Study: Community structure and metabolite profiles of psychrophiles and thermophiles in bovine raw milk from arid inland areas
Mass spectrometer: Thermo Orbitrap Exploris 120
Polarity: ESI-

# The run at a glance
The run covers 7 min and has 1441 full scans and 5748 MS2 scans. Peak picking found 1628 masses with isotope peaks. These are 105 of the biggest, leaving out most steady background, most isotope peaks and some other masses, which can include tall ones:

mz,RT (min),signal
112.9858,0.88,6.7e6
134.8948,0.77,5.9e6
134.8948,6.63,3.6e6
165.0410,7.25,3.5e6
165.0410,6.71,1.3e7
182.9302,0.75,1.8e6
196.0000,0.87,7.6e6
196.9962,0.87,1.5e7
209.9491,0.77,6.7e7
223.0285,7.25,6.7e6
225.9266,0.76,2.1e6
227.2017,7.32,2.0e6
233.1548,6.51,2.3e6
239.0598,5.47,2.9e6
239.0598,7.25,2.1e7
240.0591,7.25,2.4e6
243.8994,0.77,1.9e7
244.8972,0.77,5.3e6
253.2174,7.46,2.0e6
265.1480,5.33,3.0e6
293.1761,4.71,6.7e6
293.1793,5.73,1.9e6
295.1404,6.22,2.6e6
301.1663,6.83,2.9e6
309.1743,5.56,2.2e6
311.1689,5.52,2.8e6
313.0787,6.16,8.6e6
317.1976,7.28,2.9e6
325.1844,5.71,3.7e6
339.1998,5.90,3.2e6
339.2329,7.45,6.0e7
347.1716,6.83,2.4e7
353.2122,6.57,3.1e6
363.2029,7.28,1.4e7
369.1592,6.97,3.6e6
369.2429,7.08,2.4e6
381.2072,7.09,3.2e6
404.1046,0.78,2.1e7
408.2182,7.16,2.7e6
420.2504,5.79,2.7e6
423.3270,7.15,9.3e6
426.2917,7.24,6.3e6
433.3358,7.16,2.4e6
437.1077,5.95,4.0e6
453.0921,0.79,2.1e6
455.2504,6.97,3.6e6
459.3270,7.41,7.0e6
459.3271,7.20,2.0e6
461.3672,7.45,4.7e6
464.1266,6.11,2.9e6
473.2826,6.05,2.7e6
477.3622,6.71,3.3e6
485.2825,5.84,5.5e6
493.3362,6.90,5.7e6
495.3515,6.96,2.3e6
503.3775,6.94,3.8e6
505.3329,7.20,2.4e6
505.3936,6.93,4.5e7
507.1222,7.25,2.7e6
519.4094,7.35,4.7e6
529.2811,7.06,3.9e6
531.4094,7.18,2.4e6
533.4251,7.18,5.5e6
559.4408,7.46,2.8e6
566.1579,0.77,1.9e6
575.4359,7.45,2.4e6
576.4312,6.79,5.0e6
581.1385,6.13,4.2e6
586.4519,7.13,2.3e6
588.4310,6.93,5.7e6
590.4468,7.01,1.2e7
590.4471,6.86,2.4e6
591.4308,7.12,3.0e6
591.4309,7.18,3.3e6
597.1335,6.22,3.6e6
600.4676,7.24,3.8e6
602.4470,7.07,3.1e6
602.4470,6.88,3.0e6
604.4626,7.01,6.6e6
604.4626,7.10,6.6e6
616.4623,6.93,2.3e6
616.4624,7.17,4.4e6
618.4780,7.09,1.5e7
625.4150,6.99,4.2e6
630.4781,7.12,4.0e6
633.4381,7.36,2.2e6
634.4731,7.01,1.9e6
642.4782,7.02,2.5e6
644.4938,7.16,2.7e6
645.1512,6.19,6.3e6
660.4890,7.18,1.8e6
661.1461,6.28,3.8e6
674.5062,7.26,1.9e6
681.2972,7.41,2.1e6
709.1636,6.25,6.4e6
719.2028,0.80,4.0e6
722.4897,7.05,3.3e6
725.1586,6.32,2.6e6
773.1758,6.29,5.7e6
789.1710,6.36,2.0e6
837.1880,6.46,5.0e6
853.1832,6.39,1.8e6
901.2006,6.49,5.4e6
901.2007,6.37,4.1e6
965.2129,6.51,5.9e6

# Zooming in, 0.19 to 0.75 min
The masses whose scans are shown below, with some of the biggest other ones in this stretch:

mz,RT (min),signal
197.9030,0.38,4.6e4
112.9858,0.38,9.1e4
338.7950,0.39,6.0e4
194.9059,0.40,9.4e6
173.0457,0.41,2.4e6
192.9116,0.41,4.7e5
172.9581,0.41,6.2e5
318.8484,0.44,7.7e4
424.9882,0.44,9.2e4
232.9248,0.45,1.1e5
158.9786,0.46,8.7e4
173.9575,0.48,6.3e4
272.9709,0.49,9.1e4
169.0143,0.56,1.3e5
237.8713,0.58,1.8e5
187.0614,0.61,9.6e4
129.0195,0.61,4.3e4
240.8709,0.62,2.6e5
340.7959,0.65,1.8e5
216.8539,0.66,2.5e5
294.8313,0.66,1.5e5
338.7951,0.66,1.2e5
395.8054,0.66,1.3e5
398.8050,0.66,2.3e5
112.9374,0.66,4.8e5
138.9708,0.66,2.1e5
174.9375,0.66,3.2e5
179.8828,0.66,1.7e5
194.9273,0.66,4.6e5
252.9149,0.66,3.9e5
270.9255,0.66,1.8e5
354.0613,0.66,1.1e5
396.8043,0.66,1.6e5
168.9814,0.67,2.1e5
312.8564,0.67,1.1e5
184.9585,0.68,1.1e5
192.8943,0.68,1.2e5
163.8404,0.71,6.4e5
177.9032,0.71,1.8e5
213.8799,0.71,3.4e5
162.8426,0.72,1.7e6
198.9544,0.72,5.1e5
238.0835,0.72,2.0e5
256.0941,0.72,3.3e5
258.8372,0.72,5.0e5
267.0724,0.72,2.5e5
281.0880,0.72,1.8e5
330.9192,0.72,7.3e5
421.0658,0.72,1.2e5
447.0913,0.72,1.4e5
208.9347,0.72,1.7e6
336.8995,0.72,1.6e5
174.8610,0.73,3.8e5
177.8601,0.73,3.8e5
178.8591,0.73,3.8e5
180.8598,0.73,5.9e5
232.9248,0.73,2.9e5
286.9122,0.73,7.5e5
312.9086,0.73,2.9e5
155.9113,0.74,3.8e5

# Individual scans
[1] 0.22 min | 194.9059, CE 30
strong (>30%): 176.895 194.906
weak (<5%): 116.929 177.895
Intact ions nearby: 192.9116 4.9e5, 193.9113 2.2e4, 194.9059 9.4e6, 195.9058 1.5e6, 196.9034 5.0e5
Likely inorganic or metal-containing ion. Estimated probability 0.80.

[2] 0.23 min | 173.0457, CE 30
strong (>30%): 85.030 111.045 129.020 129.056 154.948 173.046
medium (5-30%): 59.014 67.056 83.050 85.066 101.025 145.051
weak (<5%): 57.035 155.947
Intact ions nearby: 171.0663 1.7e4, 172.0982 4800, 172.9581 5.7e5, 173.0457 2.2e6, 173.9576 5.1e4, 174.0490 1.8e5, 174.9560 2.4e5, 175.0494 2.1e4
C7H9O5-; most likely C7H10O5 as [M-H]-. No structure assigned. Estimated probability 0.99.
Candidates for C7H10O5 [M-H]-, with the chance of each:
2-Oxoheptanedioic acid, O=C(O)CCCCC(=O)C(=O)O (30%)
C=C(C(=O)O)C(O)CCC(=O)O (in silico) (5%)
2-(2-oxoethyl)pentanedioic acid, O=CCC(CCC(=O)O)C(=O)O (4%)
O=C(O)CCC1OC(=O)CC1O (in silico) (3%)
none of these (58%)
Annotated peaks:
m/z 59.014 C2H3O2-
m/z 67.056 C5H7-
m/z 83.050 C5H7O-
m/z 85.030 C4H5O2-
m/z 85.066 C5H9O-
m/z 101.025 C4H5O3-
m/z 111.045 C6H7O2-
m/z 129.020 C5H5O4-
m/z 129.056 C6H9O3-
m/z 145.051 C6H9O4-
m/z 173.046 precursor

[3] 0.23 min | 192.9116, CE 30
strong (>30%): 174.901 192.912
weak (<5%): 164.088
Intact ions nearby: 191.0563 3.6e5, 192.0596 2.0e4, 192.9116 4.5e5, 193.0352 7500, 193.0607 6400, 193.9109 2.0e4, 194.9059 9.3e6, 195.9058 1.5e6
Likely inorganic or metal-containing ion. This scan alone may not settle the call. Estimated probability 0.78.

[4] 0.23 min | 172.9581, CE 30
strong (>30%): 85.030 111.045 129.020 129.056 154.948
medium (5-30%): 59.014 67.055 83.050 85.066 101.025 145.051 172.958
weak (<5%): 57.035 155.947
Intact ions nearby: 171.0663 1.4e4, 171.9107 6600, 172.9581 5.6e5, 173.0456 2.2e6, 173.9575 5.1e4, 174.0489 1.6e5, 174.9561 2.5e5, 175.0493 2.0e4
Losses from the precursor: H2O to 154.948. No confident formula. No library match. The spectrum may be mixed.

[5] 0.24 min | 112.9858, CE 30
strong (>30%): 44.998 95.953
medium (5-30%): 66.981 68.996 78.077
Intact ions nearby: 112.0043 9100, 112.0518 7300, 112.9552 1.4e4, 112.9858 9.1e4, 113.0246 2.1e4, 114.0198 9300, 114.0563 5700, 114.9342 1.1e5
The ion is C2F3O2-. Some main peaks are unassigned, so the spectrum may be mixed.

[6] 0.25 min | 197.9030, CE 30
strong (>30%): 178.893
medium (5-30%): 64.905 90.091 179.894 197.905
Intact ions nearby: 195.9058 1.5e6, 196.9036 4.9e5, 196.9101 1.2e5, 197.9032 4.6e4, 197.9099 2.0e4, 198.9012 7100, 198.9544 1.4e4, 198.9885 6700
Likely inorganic or metal-containing ion. Estimated probability 0.65.

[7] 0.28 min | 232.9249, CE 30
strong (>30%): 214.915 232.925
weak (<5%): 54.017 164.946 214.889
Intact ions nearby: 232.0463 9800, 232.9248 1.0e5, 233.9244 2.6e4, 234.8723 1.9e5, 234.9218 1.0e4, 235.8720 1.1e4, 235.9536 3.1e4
Likely inorganic or metal-containing ion. Estimated probability 0.65.

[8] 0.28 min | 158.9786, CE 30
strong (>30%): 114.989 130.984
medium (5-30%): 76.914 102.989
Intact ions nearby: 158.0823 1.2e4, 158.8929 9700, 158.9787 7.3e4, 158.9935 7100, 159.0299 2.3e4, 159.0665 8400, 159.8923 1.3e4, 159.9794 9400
Likely magnesium adduct ion: MgC3H3O6-. Estimated probability 0.86.

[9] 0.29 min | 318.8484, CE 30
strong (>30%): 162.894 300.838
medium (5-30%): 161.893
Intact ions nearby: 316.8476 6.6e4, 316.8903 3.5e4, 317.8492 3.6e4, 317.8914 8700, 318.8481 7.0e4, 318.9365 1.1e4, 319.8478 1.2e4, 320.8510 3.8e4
Likely inorganic or metal-containing ion. Estimated probability 0.80.

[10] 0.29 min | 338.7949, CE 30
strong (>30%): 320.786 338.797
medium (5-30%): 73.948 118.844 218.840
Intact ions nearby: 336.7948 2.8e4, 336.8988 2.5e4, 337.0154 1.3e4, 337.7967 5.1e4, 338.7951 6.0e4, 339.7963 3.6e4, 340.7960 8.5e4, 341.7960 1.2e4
Likely inorganic or metal-containing ion. Estimated probability 0.65.

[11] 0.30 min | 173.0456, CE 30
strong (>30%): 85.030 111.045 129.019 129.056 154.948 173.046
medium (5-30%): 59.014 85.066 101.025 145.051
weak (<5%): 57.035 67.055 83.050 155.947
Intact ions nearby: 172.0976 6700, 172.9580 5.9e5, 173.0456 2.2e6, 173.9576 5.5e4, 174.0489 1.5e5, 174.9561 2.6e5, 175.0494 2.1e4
C7H9O5-; most likely C7H10O5 as [M-H]-. No structure assigned. Estimated probability 0.99.
Candidates for C7H10O5 [M-H]-, with the chance of each:
2-Oxoheptanedioic acid, O=C(O)CCCCC(=O)C(=O)O (30%)
C=C(C(=O)O)C(O)CCC(=O)O (in silico) (5%)
2-(2-oxoethyl)pentanedioic acid, O=CCC(CCC(=O)O)C(=O)O (4%)
O=C(O)CCC1OC(=O)CC1O (in silico) (3%)
none of these (58%)
Annotated peaks:
m/z 59.014 C2H3O2-
m/z 67.055 C5H7-
m/z 83.050 C5H7O-
m/z 85.030 C4H5O2-
m/z 85.066 C5H9O-
m/z 101.025 C4H5O3-
m/z 111.045 C6H7O2-
m/z 129.019 C5H5O4-
m/z 129.056 C6H9O3-
m/z 145.051 C6H9O4-
m/z 173.046 precursor

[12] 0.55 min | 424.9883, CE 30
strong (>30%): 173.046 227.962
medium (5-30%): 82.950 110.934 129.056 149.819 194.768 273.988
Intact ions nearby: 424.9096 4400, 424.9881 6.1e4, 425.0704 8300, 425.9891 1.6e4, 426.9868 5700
Likely inorganic or metal-containing ion. Estimated probability 0.65.

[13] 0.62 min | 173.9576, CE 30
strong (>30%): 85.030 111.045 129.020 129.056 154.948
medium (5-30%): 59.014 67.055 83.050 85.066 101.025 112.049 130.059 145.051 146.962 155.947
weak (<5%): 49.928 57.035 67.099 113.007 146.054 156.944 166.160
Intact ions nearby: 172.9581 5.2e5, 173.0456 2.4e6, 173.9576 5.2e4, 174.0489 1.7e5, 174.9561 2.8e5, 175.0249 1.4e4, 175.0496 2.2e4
No confident formula. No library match. The spectrum may be mixed.

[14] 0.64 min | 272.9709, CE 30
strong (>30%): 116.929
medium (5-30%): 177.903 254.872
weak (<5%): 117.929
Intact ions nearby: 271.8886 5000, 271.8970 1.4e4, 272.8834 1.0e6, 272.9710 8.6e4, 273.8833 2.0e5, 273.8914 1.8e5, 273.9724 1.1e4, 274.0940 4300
Likely inorganic or metal-containing ion. Estimated probability 0.80. The spectrum may be mixed.

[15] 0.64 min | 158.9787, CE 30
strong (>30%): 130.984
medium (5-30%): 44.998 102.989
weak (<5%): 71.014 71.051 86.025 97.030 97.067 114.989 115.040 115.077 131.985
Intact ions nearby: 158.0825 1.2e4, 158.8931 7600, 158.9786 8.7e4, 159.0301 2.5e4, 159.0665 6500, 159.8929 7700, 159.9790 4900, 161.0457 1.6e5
Likely magnesium adduct ion: MgC3H3O6-. Estimated probability 0.86.

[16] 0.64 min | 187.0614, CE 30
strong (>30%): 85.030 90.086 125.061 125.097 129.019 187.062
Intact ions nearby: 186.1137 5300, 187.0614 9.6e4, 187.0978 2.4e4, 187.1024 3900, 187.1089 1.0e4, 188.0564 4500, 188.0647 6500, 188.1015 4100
The ion is C8H11O5-. Estimated probability 0.95.
Candidates for C8H12O5 [M-H]-, with the chance of each:
CC1(C)OC2C(=O)OC(CO)C2O1 (28%)
3-hydroxy-5,7-dioxooctanoic acid, CC(=O)CC(=O)CC(O)CC(=O)O (7%)
CC1(C)OCC2OC(=O)C(O)C2O1 (7%)
2-hydroxy-4-oxo-2-(2-oxopropyl)pentanoic acid, CC(=O)CC(O)(CC(C)=O)C(=O)O (4%)
none of these (54%)
Annotated peaks:
m/z 85.030 C4H5O2-
m/z 125.061 C7H9O2-
m/z 129.019 C5H5O4-
m/z 187.062 precursor

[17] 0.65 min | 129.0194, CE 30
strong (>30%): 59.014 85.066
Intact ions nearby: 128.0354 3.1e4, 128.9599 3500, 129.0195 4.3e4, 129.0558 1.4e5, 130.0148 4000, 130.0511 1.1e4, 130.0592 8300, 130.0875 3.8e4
C5H5O4-; most likely C5H6O4 as [M-H]-. No structure assigned. This scan alone may not settle the call. Estimated probability 0.73. The spectrum may be mixed.
Annotated peaks:
m/z 59.014 C2H3O2-

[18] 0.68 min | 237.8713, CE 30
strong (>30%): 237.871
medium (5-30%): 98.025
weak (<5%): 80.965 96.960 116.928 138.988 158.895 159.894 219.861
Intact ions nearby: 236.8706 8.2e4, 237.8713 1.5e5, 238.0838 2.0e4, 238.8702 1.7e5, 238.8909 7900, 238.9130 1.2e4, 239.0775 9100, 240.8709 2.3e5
Likely inorganic or metal-containing ion. Estimated probability 0.80.

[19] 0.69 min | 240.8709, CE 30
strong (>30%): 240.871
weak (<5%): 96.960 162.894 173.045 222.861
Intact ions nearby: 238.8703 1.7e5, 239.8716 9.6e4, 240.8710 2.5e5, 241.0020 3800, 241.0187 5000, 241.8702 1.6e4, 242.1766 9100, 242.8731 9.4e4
Likely inorganic or metal-containing ion. Estimated probability 0.65.

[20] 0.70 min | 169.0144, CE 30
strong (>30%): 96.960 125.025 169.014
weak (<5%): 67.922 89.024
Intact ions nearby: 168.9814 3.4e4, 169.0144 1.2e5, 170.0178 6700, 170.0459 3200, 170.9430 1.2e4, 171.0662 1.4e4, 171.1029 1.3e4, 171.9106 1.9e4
C7H5O5-; most likely C7H6O5 as [M-H]-. No structure assigned. Estimated probability 0.83.
Candidates for C7H6O5 [M-H]-, with the chance of each:
Phloroglucinol carboxylic acid, O=C(O)c1c(O)cc(O)cc1O (15%)
Gallic acid, O=C(O)c1cc(O)c(O)c(O)c1 (14%)
5-hydroxy-2-methyl-4-oxopyran-3-carboxylic acid, Cc1occ(O)c(=O)c1C(=O)O (4%)
none of these (67%)
Annotated peaks:
m/z 125.025 C6H5O3-
m/z 169.014 precursor

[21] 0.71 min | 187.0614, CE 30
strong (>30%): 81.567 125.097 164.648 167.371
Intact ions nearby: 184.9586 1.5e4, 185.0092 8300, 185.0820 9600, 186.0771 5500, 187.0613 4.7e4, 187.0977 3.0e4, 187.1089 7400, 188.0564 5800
The ion is C8H11O5-. This scan alone may not settle the call. Some main peaks are unassigned, so the spectrum may be mixed.

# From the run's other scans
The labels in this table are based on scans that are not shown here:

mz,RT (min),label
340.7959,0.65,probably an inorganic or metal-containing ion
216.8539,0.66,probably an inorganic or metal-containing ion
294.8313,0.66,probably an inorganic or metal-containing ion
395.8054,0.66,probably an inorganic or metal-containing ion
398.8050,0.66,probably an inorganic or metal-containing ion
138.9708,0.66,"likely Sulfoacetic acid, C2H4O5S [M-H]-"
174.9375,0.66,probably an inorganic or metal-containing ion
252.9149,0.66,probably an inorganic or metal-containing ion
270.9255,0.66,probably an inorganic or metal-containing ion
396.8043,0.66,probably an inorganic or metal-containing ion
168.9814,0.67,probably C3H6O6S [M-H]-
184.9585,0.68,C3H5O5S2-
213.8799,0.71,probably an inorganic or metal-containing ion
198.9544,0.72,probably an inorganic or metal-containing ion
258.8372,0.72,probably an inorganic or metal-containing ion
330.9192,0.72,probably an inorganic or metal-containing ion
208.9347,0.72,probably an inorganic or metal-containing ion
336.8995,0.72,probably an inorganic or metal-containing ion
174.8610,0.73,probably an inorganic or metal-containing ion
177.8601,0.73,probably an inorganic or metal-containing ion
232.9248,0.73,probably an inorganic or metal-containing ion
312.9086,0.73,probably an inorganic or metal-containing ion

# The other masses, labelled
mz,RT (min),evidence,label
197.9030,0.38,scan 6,probably an inorganic or metal-containing ion
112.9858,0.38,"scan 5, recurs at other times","probably C2F3O2- (the spectrum may be mixed) (perhaps background, or a peak's tail)"
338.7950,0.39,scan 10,probably an inorganic or metal-containing ion
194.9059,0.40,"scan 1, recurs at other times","probably an inorganic or metal-containing ion (perhaps background, or a peak's tail)"
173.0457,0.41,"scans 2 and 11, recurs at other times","probably C7H10O5 [M-H]- (perhaps background, or a peak's tail)"
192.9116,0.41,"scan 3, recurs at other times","probably an inorganic or metal-containing ion (perhaps background, or a peak's tail)"
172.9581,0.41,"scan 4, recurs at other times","not assigned (perhaps background, or a peak's tail)"
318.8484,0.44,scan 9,probably an inorganic or metal-containing ion
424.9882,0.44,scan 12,probably an inorganic or metal-containing ion
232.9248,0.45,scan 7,probably an inorganic or metal-containing ion
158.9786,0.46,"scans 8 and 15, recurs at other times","probably a magnesium adduct ion (perhaps background, or a peak's tail)"
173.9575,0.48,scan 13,not assigned
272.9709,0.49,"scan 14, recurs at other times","probably an inorganic or metal-containing ion (perhaps background, or a peak's tail)"
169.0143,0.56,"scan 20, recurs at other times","probably C7H6O5 [M-H]- (perhaps background, or a peak's tail)"
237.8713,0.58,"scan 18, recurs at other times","probably an inorganic or metal-containing ion (perhaps background, or a peak's tail)"
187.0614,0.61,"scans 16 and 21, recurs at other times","C8H11O5- (perhaps background, or a peak's tail)"
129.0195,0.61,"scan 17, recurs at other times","probably C5H6O4 [M-H]- (the spectrum may be mixed) (perhaps background, or a peak's tail)"
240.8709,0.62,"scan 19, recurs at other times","probably an inorganic or metal-containing ion (perhaps background, or a peak's tail)"
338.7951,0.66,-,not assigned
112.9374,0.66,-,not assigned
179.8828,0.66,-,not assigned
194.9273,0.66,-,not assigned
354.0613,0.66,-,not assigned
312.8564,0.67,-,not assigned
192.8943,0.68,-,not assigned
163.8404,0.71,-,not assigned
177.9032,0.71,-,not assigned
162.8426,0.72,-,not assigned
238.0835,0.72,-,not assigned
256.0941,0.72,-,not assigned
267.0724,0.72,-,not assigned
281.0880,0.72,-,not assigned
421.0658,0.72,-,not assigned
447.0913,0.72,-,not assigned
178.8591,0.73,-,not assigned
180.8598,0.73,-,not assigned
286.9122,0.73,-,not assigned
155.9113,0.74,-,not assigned